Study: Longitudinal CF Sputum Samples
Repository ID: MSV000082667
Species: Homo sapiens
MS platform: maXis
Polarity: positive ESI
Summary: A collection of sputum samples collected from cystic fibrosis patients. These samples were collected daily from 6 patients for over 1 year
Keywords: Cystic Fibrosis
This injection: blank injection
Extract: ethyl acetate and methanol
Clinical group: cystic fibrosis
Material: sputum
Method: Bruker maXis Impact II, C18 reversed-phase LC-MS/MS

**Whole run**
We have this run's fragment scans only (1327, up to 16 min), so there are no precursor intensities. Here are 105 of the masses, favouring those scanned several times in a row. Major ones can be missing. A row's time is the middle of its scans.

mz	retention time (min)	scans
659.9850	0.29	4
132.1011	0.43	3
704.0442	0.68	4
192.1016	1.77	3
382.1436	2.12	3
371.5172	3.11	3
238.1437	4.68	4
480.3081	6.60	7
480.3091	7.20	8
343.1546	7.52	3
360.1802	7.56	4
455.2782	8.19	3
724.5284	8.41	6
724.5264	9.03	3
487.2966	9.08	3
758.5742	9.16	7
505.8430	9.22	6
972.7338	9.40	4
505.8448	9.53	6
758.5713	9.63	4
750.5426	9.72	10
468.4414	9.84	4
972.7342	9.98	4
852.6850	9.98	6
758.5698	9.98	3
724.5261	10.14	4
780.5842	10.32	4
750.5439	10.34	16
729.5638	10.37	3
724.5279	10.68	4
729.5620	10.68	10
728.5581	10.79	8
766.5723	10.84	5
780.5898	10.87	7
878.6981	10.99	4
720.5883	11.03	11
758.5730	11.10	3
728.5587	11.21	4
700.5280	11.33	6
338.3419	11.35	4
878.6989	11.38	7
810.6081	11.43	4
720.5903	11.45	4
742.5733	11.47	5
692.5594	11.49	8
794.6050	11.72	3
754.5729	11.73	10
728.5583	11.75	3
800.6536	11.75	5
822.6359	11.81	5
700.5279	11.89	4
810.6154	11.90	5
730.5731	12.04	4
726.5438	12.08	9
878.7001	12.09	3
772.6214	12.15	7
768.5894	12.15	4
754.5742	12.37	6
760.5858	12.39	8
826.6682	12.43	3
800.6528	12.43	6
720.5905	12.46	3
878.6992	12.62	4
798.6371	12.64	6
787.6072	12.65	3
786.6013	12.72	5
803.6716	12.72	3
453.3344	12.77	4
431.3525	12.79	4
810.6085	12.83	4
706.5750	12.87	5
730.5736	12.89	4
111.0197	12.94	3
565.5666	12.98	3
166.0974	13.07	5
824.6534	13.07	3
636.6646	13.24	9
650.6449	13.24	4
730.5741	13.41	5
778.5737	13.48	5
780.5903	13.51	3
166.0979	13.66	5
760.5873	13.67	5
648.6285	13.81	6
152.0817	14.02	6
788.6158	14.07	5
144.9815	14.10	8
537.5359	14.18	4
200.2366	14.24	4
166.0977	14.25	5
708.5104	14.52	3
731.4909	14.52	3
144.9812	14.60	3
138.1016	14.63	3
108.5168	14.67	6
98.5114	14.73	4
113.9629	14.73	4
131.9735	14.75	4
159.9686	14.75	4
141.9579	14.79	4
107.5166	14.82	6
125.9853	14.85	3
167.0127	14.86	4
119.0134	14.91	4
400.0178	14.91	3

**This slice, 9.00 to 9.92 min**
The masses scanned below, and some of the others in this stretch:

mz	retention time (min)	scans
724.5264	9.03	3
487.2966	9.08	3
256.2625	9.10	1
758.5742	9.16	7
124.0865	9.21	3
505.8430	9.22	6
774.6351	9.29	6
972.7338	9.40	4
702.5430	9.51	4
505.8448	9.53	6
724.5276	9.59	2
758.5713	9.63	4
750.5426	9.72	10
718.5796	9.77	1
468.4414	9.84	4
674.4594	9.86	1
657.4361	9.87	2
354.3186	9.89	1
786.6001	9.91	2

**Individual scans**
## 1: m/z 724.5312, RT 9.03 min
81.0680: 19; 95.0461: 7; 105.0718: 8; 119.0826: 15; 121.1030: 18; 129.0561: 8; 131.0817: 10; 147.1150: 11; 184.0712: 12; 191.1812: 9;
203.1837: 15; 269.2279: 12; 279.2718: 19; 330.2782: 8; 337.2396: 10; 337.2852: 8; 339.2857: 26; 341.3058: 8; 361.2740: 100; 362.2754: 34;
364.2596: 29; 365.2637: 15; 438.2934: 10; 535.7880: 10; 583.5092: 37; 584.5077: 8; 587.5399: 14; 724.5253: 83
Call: Mass differences fit C2H8NO4P to 583.5092. Peaks explained: 583.5092 C39H67O3+, 361.2740 C23H37O3+, 339.2857 C21H39O3+. Tentative composition C41H75NO7P+.

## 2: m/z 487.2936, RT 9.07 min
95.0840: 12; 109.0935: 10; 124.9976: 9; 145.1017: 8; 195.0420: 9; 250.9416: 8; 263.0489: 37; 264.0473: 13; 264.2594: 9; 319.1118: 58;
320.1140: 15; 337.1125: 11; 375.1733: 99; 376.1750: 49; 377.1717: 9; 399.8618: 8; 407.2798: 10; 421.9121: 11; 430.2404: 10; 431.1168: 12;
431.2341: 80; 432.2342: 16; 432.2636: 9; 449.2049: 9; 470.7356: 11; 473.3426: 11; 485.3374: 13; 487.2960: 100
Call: Tentative composition C29H44O4P+. A better scan would help confirm this.

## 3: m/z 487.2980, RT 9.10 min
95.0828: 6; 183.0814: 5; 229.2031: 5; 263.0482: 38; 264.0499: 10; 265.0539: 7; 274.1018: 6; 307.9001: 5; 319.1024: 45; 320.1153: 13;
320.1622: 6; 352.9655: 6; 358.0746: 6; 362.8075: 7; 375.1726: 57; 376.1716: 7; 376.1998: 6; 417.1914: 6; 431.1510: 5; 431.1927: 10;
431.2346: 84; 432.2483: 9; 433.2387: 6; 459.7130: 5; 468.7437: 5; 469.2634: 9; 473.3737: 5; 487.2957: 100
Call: Mass differences fit C4H8 to 431.2346. C29H44O4P+; most likely C29H43O4P as [M+H]+. No structure assigned. A better scan would help confirm this.
Candidates for C29H43O4P [M+H]+, with the chance of each:
CC(C)(C)c1cc2c(c(C(C)(C)C)c1)OP(=O)(O)Oc1c(cc(C(C)(C)C)cc1C(C)(C)C)C2 0.31
other 0.69

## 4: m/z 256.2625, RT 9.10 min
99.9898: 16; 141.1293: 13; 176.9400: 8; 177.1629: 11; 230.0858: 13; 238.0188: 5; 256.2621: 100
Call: Tentative composition C16H34NO+.

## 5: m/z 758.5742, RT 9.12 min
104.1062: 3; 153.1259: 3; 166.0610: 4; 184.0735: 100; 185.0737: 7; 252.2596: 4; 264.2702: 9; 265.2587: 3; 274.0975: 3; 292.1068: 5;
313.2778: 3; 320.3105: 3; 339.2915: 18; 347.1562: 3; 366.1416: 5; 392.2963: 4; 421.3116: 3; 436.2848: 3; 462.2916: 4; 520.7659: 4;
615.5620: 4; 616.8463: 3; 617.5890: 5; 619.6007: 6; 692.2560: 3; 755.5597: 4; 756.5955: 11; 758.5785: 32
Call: A weak lead: PC 34:2, C42H80NO8P, [M+H]+. A better scan would help confirm this.

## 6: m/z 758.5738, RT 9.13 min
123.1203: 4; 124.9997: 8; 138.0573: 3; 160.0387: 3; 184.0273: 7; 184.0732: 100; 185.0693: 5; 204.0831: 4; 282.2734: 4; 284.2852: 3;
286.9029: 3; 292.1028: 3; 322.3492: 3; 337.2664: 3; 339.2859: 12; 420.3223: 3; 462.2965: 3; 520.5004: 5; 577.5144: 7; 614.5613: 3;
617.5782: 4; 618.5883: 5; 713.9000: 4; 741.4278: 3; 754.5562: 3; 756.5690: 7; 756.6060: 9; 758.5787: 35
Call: Likely the lipid PC 34:2 (C42H80NO8P, [M+H]+). A better scan would help confirm this.

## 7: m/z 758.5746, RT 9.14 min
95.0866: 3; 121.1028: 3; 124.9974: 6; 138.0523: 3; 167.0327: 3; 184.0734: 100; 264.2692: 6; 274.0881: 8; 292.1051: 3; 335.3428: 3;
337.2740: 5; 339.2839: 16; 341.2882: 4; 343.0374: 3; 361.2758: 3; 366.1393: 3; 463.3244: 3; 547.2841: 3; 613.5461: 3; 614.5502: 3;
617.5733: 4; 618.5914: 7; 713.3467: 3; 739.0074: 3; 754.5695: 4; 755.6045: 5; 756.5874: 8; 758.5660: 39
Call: Assigned ions: 337.2740 C21H37O3+, 264.2692 C18H34N+. Tentative composition C42H81NO8P+. Likely class: Glycerophospholipids.

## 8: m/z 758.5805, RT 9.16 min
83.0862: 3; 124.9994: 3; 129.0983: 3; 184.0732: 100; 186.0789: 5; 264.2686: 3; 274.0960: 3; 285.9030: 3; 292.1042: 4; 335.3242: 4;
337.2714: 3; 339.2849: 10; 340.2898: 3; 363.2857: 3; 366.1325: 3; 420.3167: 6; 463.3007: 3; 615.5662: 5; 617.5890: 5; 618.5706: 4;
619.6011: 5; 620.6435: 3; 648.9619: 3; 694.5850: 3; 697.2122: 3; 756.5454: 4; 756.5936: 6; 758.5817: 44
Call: A weak lead: SM 36:4;O3, C41H77N2O7P, [M+NH4]+.

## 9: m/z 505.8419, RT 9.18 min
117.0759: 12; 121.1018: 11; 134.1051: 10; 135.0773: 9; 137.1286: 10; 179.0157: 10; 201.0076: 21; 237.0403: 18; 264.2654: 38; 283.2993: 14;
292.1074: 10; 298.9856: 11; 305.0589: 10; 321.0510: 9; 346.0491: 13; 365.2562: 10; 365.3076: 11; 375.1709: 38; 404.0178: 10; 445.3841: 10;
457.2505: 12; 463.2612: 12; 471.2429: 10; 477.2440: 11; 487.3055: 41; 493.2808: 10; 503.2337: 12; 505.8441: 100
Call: Not annotated.

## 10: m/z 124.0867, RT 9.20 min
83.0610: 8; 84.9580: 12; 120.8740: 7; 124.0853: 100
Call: Tentative composition C6H10N3+.

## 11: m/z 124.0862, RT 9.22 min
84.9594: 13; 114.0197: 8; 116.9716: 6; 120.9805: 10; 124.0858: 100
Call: Tentative composition C6H10N3+.

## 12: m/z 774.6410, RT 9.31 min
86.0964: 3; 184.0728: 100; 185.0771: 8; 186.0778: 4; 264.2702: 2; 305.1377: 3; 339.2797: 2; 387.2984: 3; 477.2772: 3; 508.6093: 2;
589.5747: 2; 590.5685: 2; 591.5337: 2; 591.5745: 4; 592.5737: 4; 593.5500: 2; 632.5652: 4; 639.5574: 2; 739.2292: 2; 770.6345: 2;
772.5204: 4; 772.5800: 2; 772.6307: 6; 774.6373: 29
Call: Tentative composition C44H89NO7P+. Likely class: Glycerophospholipids.

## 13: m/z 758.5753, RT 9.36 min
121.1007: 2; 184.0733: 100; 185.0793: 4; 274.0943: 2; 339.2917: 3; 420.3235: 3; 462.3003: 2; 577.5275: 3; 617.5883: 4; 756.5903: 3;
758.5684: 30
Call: C42H81NO8P+; most likely C42H80NO8P as [M+H]+. No structure assigned. Likely class: Glycerophospholipids.

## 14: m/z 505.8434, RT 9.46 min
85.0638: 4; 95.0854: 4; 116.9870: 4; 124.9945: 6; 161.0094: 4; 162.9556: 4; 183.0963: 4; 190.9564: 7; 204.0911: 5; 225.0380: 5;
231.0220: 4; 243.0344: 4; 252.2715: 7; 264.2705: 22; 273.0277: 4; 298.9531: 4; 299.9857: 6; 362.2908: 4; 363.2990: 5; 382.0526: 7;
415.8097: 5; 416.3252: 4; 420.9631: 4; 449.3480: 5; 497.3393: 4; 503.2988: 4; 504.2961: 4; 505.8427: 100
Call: Unassigned.

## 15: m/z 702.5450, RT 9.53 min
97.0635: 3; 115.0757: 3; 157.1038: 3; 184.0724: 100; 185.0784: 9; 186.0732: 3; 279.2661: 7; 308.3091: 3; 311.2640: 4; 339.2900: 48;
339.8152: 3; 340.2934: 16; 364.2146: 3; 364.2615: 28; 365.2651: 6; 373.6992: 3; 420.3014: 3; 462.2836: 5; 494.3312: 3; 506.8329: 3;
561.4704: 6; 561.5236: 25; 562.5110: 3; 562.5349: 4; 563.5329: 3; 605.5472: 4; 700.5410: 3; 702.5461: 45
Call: Mass differences fit C2H8NO4P to 561.5236. Tentative composition C39H77NO7P+. Likely class: Glycerophospholipids. A better scan would help confirm this.

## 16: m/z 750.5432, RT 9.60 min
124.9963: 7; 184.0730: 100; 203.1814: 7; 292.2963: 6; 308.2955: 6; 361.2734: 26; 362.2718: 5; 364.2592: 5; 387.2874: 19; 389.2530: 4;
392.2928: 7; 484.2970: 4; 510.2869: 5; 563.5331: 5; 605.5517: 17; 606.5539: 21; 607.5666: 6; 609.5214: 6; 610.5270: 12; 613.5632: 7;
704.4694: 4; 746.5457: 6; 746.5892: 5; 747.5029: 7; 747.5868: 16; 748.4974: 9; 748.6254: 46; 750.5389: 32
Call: Assigned product ions: 606.5539 C42H72NO+, 605.5517 C39H73O4+, 387.2874 C25H39O3+, 361.2734 C23H37O3+. Tentative composition C43H77NO7P+. Likely class: Glycerophospholipids.

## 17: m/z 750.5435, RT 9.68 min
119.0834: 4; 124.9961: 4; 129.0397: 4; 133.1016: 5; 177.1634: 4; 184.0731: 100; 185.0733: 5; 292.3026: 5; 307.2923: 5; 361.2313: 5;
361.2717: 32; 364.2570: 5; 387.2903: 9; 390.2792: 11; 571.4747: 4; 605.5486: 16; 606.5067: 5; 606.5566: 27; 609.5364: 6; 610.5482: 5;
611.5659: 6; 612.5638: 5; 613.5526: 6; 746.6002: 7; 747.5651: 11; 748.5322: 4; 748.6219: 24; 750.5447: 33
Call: Tentative composition C43H77NO7P+. Likely class: Glycerophospholipids. A better scan would help confirm this.

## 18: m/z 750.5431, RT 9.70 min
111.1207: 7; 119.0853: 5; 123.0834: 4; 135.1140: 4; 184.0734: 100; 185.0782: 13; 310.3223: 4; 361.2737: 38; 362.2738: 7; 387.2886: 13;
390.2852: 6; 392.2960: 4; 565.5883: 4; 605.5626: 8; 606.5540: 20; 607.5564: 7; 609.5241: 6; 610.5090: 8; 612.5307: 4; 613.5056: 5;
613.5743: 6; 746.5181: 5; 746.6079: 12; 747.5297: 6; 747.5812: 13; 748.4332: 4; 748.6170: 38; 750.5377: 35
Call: Tentative composition C43H77NO7P+. Likely class: Glycerophospholipids.

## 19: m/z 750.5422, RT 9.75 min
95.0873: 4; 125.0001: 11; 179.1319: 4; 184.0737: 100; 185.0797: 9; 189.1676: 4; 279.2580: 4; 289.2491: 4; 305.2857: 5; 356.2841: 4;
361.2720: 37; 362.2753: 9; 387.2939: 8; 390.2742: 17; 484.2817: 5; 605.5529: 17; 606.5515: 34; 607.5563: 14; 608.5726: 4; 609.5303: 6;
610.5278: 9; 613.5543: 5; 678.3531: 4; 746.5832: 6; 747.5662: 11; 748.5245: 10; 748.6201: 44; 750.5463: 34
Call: Fragment formulas: 613.5543 C41H73O3+, 610.5278 C37H73NO3P+, 605.5529 C39H73O4+, 390.2742 C20H41NO4P+, 361.2720 C23H37O3+, 125.0001 C2H6O4P+. Tentative composition C43H77NO7P+. Likely class: Glycerophospholipids.

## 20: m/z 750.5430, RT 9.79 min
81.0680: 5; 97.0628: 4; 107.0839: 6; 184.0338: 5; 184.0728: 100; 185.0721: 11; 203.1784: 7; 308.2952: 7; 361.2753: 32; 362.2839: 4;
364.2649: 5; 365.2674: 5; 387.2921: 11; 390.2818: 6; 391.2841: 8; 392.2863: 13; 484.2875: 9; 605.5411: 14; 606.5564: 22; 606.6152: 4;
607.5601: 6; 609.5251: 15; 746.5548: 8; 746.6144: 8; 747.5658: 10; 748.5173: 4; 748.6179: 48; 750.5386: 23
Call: Mass differences fit C2H8NO4P to 609.5251. Fragments: 606.5564 C42H72NO+, 391.2841 C24H39O4+. Tentative composition C43H77NO7P+.

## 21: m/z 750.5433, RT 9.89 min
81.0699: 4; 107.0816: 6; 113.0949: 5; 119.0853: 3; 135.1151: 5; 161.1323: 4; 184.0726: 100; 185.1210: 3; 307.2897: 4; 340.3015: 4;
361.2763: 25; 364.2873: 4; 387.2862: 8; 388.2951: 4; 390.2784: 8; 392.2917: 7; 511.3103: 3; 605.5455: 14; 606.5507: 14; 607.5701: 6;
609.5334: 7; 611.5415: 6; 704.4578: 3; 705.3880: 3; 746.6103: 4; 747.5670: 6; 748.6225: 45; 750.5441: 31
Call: Fragments: 611.5415 C41H71O3+, 609.5334 C38H74O3P+, 387.2862 C25H39O3+. Tentative composition C43H77NO7P+. Likely class: Glycerophospholipids.

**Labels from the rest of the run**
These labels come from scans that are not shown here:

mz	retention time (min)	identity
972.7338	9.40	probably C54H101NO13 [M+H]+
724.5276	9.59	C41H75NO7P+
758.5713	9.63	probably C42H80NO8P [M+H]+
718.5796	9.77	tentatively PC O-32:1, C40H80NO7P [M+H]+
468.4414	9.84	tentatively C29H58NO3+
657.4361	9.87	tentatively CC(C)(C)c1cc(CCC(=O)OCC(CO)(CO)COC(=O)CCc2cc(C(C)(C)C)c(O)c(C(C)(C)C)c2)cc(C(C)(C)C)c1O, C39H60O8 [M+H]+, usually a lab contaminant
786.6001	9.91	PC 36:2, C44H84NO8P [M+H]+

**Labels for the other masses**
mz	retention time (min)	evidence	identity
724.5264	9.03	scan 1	tentatively C41H75NO7P+
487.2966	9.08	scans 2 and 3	probably C29H43O4P [M+H]+
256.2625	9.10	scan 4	tentatively C16H34NO+
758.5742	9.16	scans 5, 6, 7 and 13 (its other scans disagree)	likely PC 34:2, C42H80NO8P [M+H]+
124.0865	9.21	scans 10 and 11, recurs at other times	tentatively C6H10N3+ (perhaps background, or a peak's tail)
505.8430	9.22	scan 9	no label
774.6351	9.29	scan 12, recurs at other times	tentatively C44H89NO7P+ (perhaps background, or a peak's tail)
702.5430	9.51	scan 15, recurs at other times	tentatively C39H77NO7P+ (perhaps background, or a peak's tail)
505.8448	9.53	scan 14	no label
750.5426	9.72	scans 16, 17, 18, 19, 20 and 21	tentatively C43H77NO7P+
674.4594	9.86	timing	probably [M+NH4]+ of the molecule that gives 657.4361 (C39H60O8), usually a lab contaminant
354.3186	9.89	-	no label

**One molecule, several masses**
- At 9.87 min, 2 masses probably come from one molecule, tentatively CC(C)(C)c1cc(CCC(=O)OCC(CO)(CO)COC(=O)CCc2cc(C(C)(C)C)c(O)c(C(C)(C)C)c2)cc(C(C)(C)C)c1O (C39H60O8), usually a lab contaminant: 657.4361 [M+H]+ and 674.4594 [M+NH4]+.